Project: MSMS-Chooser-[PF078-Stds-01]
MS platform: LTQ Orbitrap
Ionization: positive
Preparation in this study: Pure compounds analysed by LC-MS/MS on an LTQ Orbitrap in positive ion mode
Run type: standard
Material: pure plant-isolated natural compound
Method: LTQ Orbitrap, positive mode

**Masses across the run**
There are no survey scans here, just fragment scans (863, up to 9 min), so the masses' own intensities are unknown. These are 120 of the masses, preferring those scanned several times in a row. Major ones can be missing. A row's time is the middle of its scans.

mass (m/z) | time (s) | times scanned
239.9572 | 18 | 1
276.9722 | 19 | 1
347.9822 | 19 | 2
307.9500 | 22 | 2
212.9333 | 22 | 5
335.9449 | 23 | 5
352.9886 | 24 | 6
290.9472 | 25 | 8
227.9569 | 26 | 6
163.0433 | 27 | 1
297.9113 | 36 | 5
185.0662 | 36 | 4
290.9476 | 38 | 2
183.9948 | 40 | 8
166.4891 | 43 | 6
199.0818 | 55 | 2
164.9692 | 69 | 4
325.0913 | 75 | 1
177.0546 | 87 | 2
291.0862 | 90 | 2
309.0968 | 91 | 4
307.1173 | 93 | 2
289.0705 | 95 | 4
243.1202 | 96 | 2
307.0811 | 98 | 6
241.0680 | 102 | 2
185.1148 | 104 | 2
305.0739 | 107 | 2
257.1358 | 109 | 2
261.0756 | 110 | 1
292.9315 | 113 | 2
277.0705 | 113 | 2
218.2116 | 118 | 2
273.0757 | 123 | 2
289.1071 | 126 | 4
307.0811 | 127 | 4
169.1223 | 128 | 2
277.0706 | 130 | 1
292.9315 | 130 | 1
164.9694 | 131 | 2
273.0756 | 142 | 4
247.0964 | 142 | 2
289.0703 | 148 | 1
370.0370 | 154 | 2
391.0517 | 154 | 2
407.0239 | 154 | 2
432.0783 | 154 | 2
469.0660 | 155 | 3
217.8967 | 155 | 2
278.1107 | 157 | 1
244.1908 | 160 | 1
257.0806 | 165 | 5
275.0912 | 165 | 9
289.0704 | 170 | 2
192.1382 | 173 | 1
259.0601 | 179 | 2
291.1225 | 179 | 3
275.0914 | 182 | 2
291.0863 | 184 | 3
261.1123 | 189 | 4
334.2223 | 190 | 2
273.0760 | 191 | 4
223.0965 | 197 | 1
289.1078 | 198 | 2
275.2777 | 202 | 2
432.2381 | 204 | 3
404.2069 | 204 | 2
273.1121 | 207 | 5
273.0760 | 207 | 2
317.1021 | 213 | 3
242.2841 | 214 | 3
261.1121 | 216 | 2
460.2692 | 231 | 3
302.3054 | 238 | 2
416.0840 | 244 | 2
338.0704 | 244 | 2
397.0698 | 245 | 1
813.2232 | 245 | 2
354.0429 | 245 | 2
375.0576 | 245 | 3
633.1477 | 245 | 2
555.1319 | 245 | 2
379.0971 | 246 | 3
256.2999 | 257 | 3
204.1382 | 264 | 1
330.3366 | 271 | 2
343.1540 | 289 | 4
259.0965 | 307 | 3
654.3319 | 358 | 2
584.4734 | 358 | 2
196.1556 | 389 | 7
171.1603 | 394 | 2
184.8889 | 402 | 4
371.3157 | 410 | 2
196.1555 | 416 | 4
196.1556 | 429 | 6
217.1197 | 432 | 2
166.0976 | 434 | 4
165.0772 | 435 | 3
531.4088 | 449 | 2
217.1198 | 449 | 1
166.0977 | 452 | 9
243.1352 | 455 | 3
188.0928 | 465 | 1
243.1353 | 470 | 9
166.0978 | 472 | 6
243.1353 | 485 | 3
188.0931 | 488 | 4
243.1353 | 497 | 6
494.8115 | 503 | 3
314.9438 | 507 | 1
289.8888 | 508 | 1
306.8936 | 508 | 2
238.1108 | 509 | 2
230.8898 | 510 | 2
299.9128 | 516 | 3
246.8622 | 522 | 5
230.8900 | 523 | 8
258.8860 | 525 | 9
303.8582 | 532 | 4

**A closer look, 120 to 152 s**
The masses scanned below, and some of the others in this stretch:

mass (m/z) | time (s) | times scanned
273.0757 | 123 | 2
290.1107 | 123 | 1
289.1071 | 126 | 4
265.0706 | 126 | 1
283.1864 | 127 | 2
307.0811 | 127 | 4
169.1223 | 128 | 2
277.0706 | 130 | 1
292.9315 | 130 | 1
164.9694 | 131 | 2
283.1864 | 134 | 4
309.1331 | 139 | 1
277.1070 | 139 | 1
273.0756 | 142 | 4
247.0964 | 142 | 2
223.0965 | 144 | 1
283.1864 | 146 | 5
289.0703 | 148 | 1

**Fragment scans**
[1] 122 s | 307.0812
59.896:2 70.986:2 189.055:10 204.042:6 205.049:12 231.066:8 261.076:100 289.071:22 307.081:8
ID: Likely formula C15H14O7 ([M+H]+, ion C15H15O7+). (p = 0.95).
Peak formulas, by exact mass: 189.055: C11H9O3+ | 205.049: C11H9O4+ | 231.066: C13H11O4+ (loss of C2H4O3) | 261.076: C14H13O5+ (loss of CH2O2) | 289.071: C15H13O6+ (loss of H2O) | 307.081: C15H15O7+ (precursor)

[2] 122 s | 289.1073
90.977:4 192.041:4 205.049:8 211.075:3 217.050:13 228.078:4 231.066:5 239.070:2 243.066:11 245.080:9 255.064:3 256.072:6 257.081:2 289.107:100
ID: Likely formula C16H16O5 ([M+H]+, ion C16H17O5+). (p = 0.95).
Peak formulas, by exact mass: 192.041: C10H8O4+• | 205.049: C11H9O4+ (loss of C5H8O) | 211.075: C14H11O2+ (loss of C2H6O3) | 217.050: C12H9O4+ (loss of C4H8O) | 228.078: C14H12O3+• | 231.066: C13H11O4+ (loss of C3H6O) | 239.070: C15H11O3+ | 243.066: C14H11O4+ (loss of C2H6O) | 245.080: C14H13O4+ (loss of C2H4O) | 255.064: C15H11O4+ | 256.072: C15H12O4+• | 257.081: C15H13O4+ (loss of CH4O) | 289.107: C16H17O5+ (precursor)

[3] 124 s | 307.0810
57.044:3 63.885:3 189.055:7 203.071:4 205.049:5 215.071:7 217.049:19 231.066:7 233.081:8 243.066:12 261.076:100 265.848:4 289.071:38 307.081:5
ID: Likely formula C15H14O7 ([M+H]+, ion C15H15O7+). (p = 0.96).
Peak formulas, by exact mass: 189.055: C11H9O3+ | 203.071: C12H11O3+ | 205.049: C11H9O4+ | 215.071: C13H11O3+ (loss of C2H4O4) | 217.049: C12H9O4+ (loss of C3H6O3) | 231.066: C13H11O4+ (loss of C2H4O3) | 233.081: C13H13O4+ (loss of C2H2O3) | 243.066: C14H11O4+ (loss of CH2O2 + H2O) | 261.076: C14H13O5+ (loss of CH2O2) | 289.071: C15H13O6+ (loss of H2O) | 307.081: C15H15O7+ (precursor)

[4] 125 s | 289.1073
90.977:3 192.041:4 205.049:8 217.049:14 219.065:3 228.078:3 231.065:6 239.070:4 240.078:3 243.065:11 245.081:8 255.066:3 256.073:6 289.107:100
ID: Likely formula C16H16O5 ([M+H]+, ion C16H17O5+). (p = 0.95).
Peak formulas, by exact mass: 192.041: C10H8O4+• | 205.049: C11H9O4+ (loss of C5H8O) | 217.049: C12H9O4+ (loss of C4H8O) | 219.065: C12H11O4+ (loss of C4H6O) | 228.078: C14H12O3+• | 231.065: C13H11O4+ (loss of C3H6O) | 239.070: C15H11O3+ | 240.078: C15H12O3+• | 243.065: C14H11O4+ (loss of C2H6O) | 245.081: C14H13O4+ (loss of C2H4O) | 255.066: C15H11O4+ | 256.073: C15H12O4+• | 289.107: C16H17O5+ (precursor)

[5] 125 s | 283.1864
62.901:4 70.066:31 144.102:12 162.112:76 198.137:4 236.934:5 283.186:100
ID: Likely Bis-tris propane, OCC(CO)(CO)NCCCNC(CO)(CO)CO (C11H26N2O6, [M+H]+). (p = 0.72). Class: Organonitrogen compounds.
Peak formulas, by exact mass: 70.066: C4H8N+ | 144.102: C7H14NO2+ | 162.112: C7H16NO3+ | 283.186: C11H27N2O6+ (precursor)
Structure candidates for C11H26N2O6 [M+H]+, most likely first: Bis-tris propane, OCC(CO)(CO)NCCCNC(CO)(CO)CO, p=0.72 | not listed, p=0.28

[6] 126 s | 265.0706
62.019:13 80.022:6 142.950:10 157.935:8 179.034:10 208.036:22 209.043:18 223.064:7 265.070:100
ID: Ion formula probably C13H13O6+. (p = 0.68).
Peak formulas, by exact mass: 179.034: C9H7O4+ (loss of C4H6O2) | 208.036: C10H8O5+• | 209.043: C10H9O5+ (loss of C3H4O) | 265.070: C13H13O6+ (precursor)
Structure candidates for C13H12O6 [M+H]+, most likely first: (6,8-dimethoxy-2-oxochromen-7-yl) acetate, COc1cc2ccc(=O)oc2c(OC)c1OC(C)=O, p=0.20 | 6-acetoxy-5,7-dimethoxycoumarin, COc1cc2oc(=O)ccc2c(OC)c1OC(C)=O, p=0.06 | (7,8-dimethoxy-2-oxochromen-5-yl) acetate, COc1cc(OC(C)=O)c2ccc(=O)oc2c1OC, p=0.04 | (3,4-dimethoxy-2-oxochromen-7-yl) acetate, COc1c(OC)c2ccc(OC(C)=O)cc2oc1=O, p=0.03 | methyl 6-acetyloxy-4-methoxy-1-benzofuran-2-carboxylate, COC(=O)c1cc2c(OC)cc(OC(C)=O)cc2o1, p=0.03 | not listed, p=0.64

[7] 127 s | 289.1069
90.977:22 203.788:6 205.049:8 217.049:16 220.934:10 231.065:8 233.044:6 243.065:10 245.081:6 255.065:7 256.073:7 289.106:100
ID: Likely formula C16H16O5 ([M+H]+, ion C16H17O5+). This scan alone may not settle the call. (p = 0.84).
Peak formulas, by exact mass: 205.049: C11H9O4+ (loss of C5H8O) | 217.049: C12H9O4+ (loss of C4H8O) | 231.065: C13H11O4+ (loss of C3H6O) | 233.044: C12H9O5+ (loss of C4H8) | 243.065: C14H11O4+ (loss of C2H6O) | 245.081: C14H13O4+ (loss of C2H4O) | 255.065: C15H11O4+ | 256.073: C15H12O4+• | 289.106: C16H17O5+ (precursor)
Structure candidates for C16H16O5 [M+H]+, most likely first: COc1cc2c(c3oc(C)cc(=O)c13)C=CC(C)(CO)O2 (in silico), p=0.07 | COc1c(C(C)(C)O)oc2cc3oc(C)cc(=O)c3cc12 (in silico), p=0.03 | not listed, p=0.90

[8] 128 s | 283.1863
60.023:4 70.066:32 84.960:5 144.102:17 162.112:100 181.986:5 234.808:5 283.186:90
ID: Likely Bis-tris propane, OCC(CO)(CO)NCCCNC(CO)(CO)CO (C11H26N2O6, [M+H]+). (p = 0.72). Class: Organonitrogen compounds.
Peak formulas, by exact mass: 70.066: C4H8N+ | 144.102: C7H14NO2+ | 162.112: C7H16NO3+ | 283.186: C11H27N2O6+ (precursor)
Structure candidates for C11H26N2O6 [M+H]+, most likely first: Bis-tris propane, OCC(CO)(CO)NCCCNC(CO)(CO)CO, p=0.72 | not listed, p=0.28

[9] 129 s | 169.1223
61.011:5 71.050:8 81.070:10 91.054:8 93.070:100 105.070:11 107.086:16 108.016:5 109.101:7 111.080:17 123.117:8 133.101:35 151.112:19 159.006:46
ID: Likely formula C10H16O2 ([M+H]+, ion C10H17O2+). (p = 0.83).
Peak formulas, by exact mass: 71.050: C4H7O+ (loss of C6H10O) | 81.070: C6H9+ (loss of C4H8O2) | 91.054: C7H7+ | 93.070: C7H9+ (loss of C3H8O2) | 105.070: C8H9+ | 107.086: C8H11+ (loss of C2H6O2) | 109.101: C8H13+ (loss of C2H4O2) | 111.080: C7H11O+ (loss of C3H6O) | 123.117: C9H15+ (loss of CH2O2) | 133.101: C10H13+ (loss of 2 H2O) | 151.112: C10H15O+ (loss of H2O)

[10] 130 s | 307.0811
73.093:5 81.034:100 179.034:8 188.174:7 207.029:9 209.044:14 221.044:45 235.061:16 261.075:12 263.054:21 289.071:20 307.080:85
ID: Ion formula C15H15O7+; adduct and structure open. (p = 0.92).
Peak formulas, by exact mass: 81.034: C5H5O+ | 179.034: C9H7O4+ | 207.029: C10H7O5+ | 209.044: C10H9O5+ (loss of C5H6O2) | 221.044: C11H9O5+ (loss of C4H6O2) | 235.061: C12H11O5+ (loss of C3H4O2) | 261.075: C14H13O5+ (loss of CH2O2) | 263.054: C13H11O6+ (loss of C2H4O) | 289.071: C15H13O6+ (loss of H2O) | 307.080: C15H15O7+ (precursor)

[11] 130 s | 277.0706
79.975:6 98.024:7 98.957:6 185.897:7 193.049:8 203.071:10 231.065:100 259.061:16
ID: Likely formula C14H12O6 ([M+H]+, ion C14H13O6+). (p = 0.87).
Peak formulas, by exact mass: 193.049: C10H9O4+ (loss of C4H4O2) | 203.071: C12H11O3+ (loss of C2H2O3) | 231.065: C13H11O4+ (loss of CH2O2) | 259.061: C14H11O5+ (loss of H2O)

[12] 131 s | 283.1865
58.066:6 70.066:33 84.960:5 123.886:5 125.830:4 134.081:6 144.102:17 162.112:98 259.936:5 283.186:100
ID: Likely Bis-tris propane, OCC(CO)(CO)NCCCNC(CO)(CO)CO (C11H26N2O6, [M+H]+). (p = 0.72). Class: Organonitrogen compounds.
Peak formulas, by exact mass: 58.066: C3H8N+ | 70.066: C4H8N+ | 134.081: C5H12NO3+ | 144.102: C7H14NO2+ | 162.112: C7H16NO3+ | 283.186: C11H27N2O6+ (precursor)
Structure candidates for C11H26N2O6 [M+H]+, most likely first: Bis-tris propane, OCC(CO)(CO)NCCCNC(CO)(CO)CO, p=0.72 | not listed, p=0.28

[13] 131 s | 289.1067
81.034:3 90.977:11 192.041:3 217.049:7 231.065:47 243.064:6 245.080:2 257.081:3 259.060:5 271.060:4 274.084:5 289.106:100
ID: Likely formula C16H16O5 ([M+H]+, ion C16H17O5+). (p = 0.92). Class: Benzopyrans.
Peak formulas, by exact mass: 81.034: C5H5O+ | 217.049: C12H9O4+ (loss of C4H8O) | 231.065: C13H11O4+ (loss of C3H6O) | 243.064: C14H11O4+ (loss of C2H6O) | 245.080: C14H13O4+ (loss of C2H4O) | 257.081: C15H13O4+ (loss of CH4O) | 259.060: C14H11O5+ (loss of C2H6) | 274.084: C15H14O5+• | 289.106: C16H17O5+ (precursor)
Structure candidates for C16H16O5 [M+H]+, most likely first: COc1cc2c(c3oc(C)cc(=O)c13)C=CC(C)(CO)O2 (in silico), p=0.08 | COc1c(C(C)(C)O)oc2cc3oc(C)cc(=O)c3cc12 (in silico), p=0.03 | not listed, p=0.89

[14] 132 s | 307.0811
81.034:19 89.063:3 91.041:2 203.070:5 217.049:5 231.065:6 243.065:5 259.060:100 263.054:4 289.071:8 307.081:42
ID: Ion formula probably C15H15O7+. (p = 0.85).
Peak formulas, by exact mass: 81.034: C5H5O+ | 203.070: C12H11O3+ | 217.049: C12H9O4+ (loss of C3H6O3) | 231.065: C13H11O4+ (loss of C2H4O3) | 243.065: C14H11O4+ (loss of CH2O2 + H2O) | 259.060: C14H11O5+ (loss of CH4O2) | 263.054: C13H11O6+ (loss of C2H4O) | 289.071: C15H13O6+ (loss of H2O) | 307.081: C15H15O7+ (precursor)

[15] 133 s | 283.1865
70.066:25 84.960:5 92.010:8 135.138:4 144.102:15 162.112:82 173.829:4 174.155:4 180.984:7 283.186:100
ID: Likely Bis-tris propane, OCC(CO)(CO)NCCCNC(CO)(CO)CO (C11H26N2O6, [M+H]+). (p = 0.71). Class: Organonitrogen compounds.
Peak formulas, by exact mass: 70.066: C4H8N+ | 144.102: C7H14NO2+ | 162.112: C7H16NO3+ | 283.186: C11H27N2O6+ (precursor)
Structure candidates for C11H26N2O6 [M+H]+, most likely first: Bis-tris propane, OCC(CO)(CO)NCCCNC(CO)(CO)CO, p=0.71 | not listed, p=0.29

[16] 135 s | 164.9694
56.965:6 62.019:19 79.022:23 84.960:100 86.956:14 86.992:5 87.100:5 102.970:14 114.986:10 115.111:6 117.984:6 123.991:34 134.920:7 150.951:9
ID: Reads as inorganic or metal-containing ion. (p = 0.80)

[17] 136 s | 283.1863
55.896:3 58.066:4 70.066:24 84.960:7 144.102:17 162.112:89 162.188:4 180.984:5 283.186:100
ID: Likely Bis-tris propane, OCC(CO)(CO)NCCCNC(CO)(CO)CO (C11H26N2O6, [M+H]+). (p = 0.72).
Peak formulas, by exact mass: 70.066: C4H8N+ | 144.102: C7H14NO2+ | 162.112: C7H16NO3+ | 283.186: C11H27N2O6+ (precursor)
Structure candidates for C11H26N2O6 [M+H]+, most likely first: Bis-tris propane, OCC(CO)(CO)NCCCNC(CO)(CO)CO, p=0.72 | not listed, p=0.28

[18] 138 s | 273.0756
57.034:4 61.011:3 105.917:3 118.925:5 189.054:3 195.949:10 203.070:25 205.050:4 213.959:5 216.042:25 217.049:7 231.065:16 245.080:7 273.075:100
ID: Likely formula C15H12O5 ([M+H]+, ion C15H13O5+). (p = 0.92).
Peak formulas, by exact mass: 57.034: C3H5O+ | 189.054: C11H9O3+ (loss of C4H4O2) | 203.070: C12H11O3+ (loss of C3H2O2) | 205.050: C11H9O4+ (loss of C4H4O) | 216.042: C12H8O4+• | 217.049: C12H9O4+ (loss of C3H4O) | 231.065: C13H11O4+ (loss of C2H2O) | 245.080: C14H13O4+ (loss of CO) | 273.075: C15H13O5+ (precursor)

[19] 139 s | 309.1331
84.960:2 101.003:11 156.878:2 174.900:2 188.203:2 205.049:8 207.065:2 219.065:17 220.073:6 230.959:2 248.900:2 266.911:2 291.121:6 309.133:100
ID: Likely formula C16H20O6 ([M+H]+, ion C16H21O6+). (p = 0.94).
Peak formulas, by exact mass: 205.049: C11H9O4+ | 207.065: C11H11O4+ | 219.065: C12H11O4+ (loss of C4H10O2) | 220.073: C12H12O4+• | 291.121: C16H19O5+ (loss of H2O) | 309.133: C16H21O6+ (precursor)

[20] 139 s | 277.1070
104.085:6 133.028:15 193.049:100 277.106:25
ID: Likely formula C15H16O5 ([M+H]+, ion C15H17O5+). (p = 0.88).
Peak formulas, by exact mass: 133.028: C8H5O2+ | 193.049: C10H9O4+ (loss of C5H8O) | 277.106: C15H17O5+ (precursor)

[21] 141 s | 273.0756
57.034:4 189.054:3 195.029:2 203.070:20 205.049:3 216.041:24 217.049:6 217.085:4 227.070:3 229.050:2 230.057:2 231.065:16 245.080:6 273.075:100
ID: Ion formula C15H13O5+; adduct and structure open. (p = 1.00).
Peak formulas, by exact mass: 57.034: C3H5O+ | 189.054: C11H9O3+ (loss of C4H4O2) | 195.029: C9H7O5+ (loss of C6H6) | 203.070: C12H11O3+ (loss of C3H2O2) | 205.049: C11H9O4+ (loss of C4H4O) | 216.041: C12H8O4+• | 217.049: C12H9O4+ (loss of C3H4O) | 217.085: C13H13O3+ (loss of C2O2) | 227.070: C14H11O3+ (loss of CH2O2) | 229.050: C13H9O4+ (loss of C2H4O) | 231.065: C13H11O4+ (loss of C2H2O) | 245.080: C14H13O4+ (loss of CO) | 273.075: C15H13O5+ (precursor)

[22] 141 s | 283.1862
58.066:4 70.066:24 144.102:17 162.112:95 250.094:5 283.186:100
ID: Likely Bis-tris propane, OCC(CO)(CO)NCCCNC(CO)(CO)CO (C11H26N2O6, [M+H]+). (p = 0.73).
Peak formulas, by exact mass: 58.066: C3H8N+ | 70.066: C4H8N+ | 144.102: C7H14NO2+ | 162.112: C7H16NO3+ | 283.186: C11H27N2O6+ (precursor)
Structure candidates for C11H26N2O6 [M+H]+, most likely first: Bis-tris propane, OCC(CO)(CO)NCCCNC(CO)(CO)CO, p=0.73 | not listed, p=0.27

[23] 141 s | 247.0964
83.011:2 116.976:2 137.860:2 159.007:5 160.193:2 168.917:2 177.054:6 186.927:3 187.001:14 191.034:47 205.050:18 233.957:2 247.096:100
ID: Likely formula C14H14O4 ([M+H]+, ion C14H15O4+). (p = 0.96). Class: Coumarins and derivatives.
Peak formulas, by exact mass: 177.054: C10H9O3+ (loss of C4H6O) | 191.034: C10H7O4+ (loss of C4H8) | 205.050: C11H9O4+ (loss of C3H6) | 247.096: C14H15O4+ (precursor)

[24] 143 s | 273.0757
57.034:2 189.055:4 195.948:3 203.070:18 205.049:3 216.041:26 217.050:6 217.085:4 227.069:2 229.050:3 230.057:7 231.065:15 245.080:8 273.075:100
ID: Ion formula C15H13O5+; adduct and structure open. (p = 1.00).
Peak formulas, by exact mass: 57.034: C3H5O+ | 189.055: C11H9O3+ (loss of C4H4O2) | 203.070: C12H11O3+ (loss of C3H2O2) | 205.049: C11H9O4+ (loss of C4H4O) | 216.041: C12H8O4+• | 217.050: C12H9O4+ (loss of C3H4O) | 217.085: C13H13O3+ (loss of C2O2) | 227.069: C14H11O3+ (loss of CH2O2) | 229.050: C13H9O4+ (loss of C2H4O) | 230.057: C13H10O4+• | 231.065: C13H11O4+ (loss of C2H2O) | 245.080: C14H13O4+ (loss of CO) | 273.075: C15H13O5+ (precursor)

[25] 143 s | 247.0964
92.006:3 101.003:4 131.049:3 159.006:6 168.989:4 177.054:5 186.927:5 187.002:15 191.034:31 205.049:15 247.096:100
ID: Likely formula C14H14O4 ([M+H]+, ion C14H15O4+). (p = 0.96). Class: Coumarins and derivatives.
Peak formulas, by exact mass: 131.049: C9H7O+ | 177.054: C10H9O3+ (loss of C4H6O) | 191.034: C10H7O4+ (loss of C4H8) | 205.049: C11H9O4+ (loss of C3H6) | 247.096: C14H15O4+ (precursor)

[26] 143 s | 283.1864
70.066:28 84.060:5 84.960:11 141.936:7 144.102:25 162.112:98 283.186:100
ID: Likely Bis-tris propane, OCC(CO)(CO)NCCCNC(CO)(CO)CO (C11H26N2O6, [M+H]+). (p = 0.72). Class: Organonitrogen compounds.
Peak formulas, by exact mass: 70.066: C4H8N+ | 144.102: C7H14NO2+ | 162.112: C7H16NO3+ | 283.186: C11H27N2O6+ (precursor)
Structure candidates for C11H26N2O6 [M+H]+, most likely first: Bis-tris propane, OCC(CO)(CO)NCCCNC(CO)(CO)CO, p=0.72 | not listed, p=0.28

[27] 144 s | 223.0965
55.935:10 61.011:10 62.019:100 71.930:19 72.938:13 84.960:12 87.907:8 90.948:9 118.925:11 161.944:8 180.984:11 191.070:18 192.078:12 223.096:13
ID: Ion formula probably C12H15O4+. The call may need more than this one scan. Much of the strong signal is not assigned to this ion.

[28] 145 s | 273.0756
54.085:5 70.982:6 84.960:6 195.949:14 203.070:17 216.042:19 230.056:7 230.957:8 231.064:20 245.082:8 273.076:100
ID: Likely formula C15H12O5 ([M+H]+, ion C15H13O5+). (p = 0.92).
Peak formulas, by exact mass: 203.070: C12H11O3+ (loss of C3H2O2) | 216.042: C12H8O4+• | 230.056: C13H10O4+• | 231.064: C13H11O4+ (loss of C2H2O) | 245.082: C14H13O4+ (loss of CO) | 273.076: C15H13O5+ (precursor)

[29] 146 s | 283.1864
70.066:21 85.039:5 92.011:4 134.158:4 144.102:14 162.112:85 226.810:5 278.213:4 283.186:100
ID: Likely Bis-tris propane, OCC(CO)(CO)NCCCNC(CO)(CO)CO (C11H26N2O6, [M+H]+). (p = 0.72). Class: Organonitrogen compounds.
Peak formulas, by exact mass: 70.066: C4H8N+ | 85.039: C3H5N2O+ | 144.102: C7H14NO2+ | 162.112: C7H16NO3+ | 283.186: C11H27N2O6+ (precursor)
Structure candidates for C11H26N2O6 [M+H]+, most likely first: Bis-tris propane, OCC(CO)(CO)NCCCNC(CO)(CO)CO, p=0.72 | not listed, p=0.28

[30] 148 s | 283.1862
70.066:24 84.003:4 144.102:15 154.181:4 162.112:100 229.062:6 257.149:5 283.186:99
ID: Likely Bis-tris propane, OCC(CO)(CO)NCCCNC(CO)(CO)CO (C11H26N2O6, [M+H]+). (p = 0.72). Class: Organonitrogen compounds.
Peak formulas, by exact mass: 70.066: C4H8N+ | 144.102: C7H14NO2+ | 162.112: C7H16NO3+ | 283.186: C11H27N2O6+ (precursor)
Structure candidates for C11H26N2O6 [M+H]+, most likely first: Bis-tris propane, OCC(CO)(CO)NCCCNC(CO)(CO)CO, p=0.72 | not listed, p=0.28

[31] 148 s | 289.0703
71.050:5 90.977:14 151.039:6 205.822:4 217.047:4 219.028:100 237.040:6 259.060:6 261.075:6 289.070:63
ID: Ion formula probably C15H13O6+. (p = 0.82).
Peak formulas, by exact mass: 71.050: C4H7O+ | 151.039: C8H7O3+ | 219.028: C11H7O5+ (loss of C4H6O) | 237.040: C11H9O6+ (loss of C4H4) | 259.060: C14H11O5+ (loss of CH2O) | 261.075: C14H13O5+ (loss of CO) | 289.070: C15H13O6+ (precursor)

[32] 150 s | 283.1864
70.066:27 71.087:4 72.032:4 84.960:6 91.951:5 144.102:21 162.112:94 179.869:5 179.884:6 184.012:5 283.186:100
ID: Likely Bis-tris propane, OCC(CO)(CO)NCCCNC(CO)(CO)CO (C11H26N2O6, [M+H]+). (p = 0.71). Class: Organonitrogen compounds.
Peak formulas, by exact mass: 70.066: C4H8N+ | 144.102: C7H14NO2+ | 162.112: C7H16NO3+ | 283.186: C11H27N2O6+ (precursor)
Structure candidates for C11H26N2O6 [M+H]+, most likely first: Bis-tris propane, OCC(CO)(CO)NCCCNC(CO)(CO)CO, p=0.71 | not listed, p=0.29

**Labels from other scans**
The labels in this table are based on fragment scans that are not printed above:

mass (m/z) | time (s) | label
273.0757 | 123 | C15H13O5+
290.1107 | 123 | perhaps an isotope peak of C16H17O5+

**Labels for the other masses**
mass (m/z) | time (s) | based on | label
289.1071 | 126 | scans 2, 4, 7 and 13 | probably C16H16O5 [M+H]+
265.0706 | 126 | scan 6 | tentatively C13H13O6+
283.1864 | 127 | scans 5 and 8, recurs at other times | likely Bis-tris propane, C11H26N2O6 [M+H]+, usually a lab contaminant (perhaps background, or a peak's tail)
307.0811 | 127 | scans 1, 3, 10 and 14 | probably C15H14O7 [M+H]+
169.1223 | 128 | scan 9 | probably C10H16O2 [M+H]+
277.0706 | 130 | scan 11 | probably C14H12O6 [M+H]+
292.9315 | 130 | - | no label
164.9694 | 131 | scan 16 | probably an inorganic or metal-containing ion
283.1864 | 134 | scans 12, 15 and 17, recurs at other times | likely Bis-tris propane, C11H26N2O6 [M+H]+, usually a lab contaminant (perhaps background, or a peak's tail)
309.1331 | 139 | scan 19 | probably C16H20O6 [M+H]+
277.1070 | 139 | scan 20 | probably C15H16O5 [M+H]+
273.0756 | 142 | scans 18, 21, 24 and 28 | probably C15H12O5 [M+H]+
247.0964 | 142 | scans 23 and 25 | probably C14H14O4 [M+H]+
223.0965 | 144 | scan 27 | tentatively C12H15O4+ (the spectrum may be mixed)
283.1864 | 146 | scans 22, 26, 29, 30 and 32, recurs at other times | likely Bis-tris propane, C11H26N2O6 [M+H]+, usually a lab contaminant (perhaps background, or a peak's tail)
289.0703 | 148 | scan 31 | tentatively C15H13O6+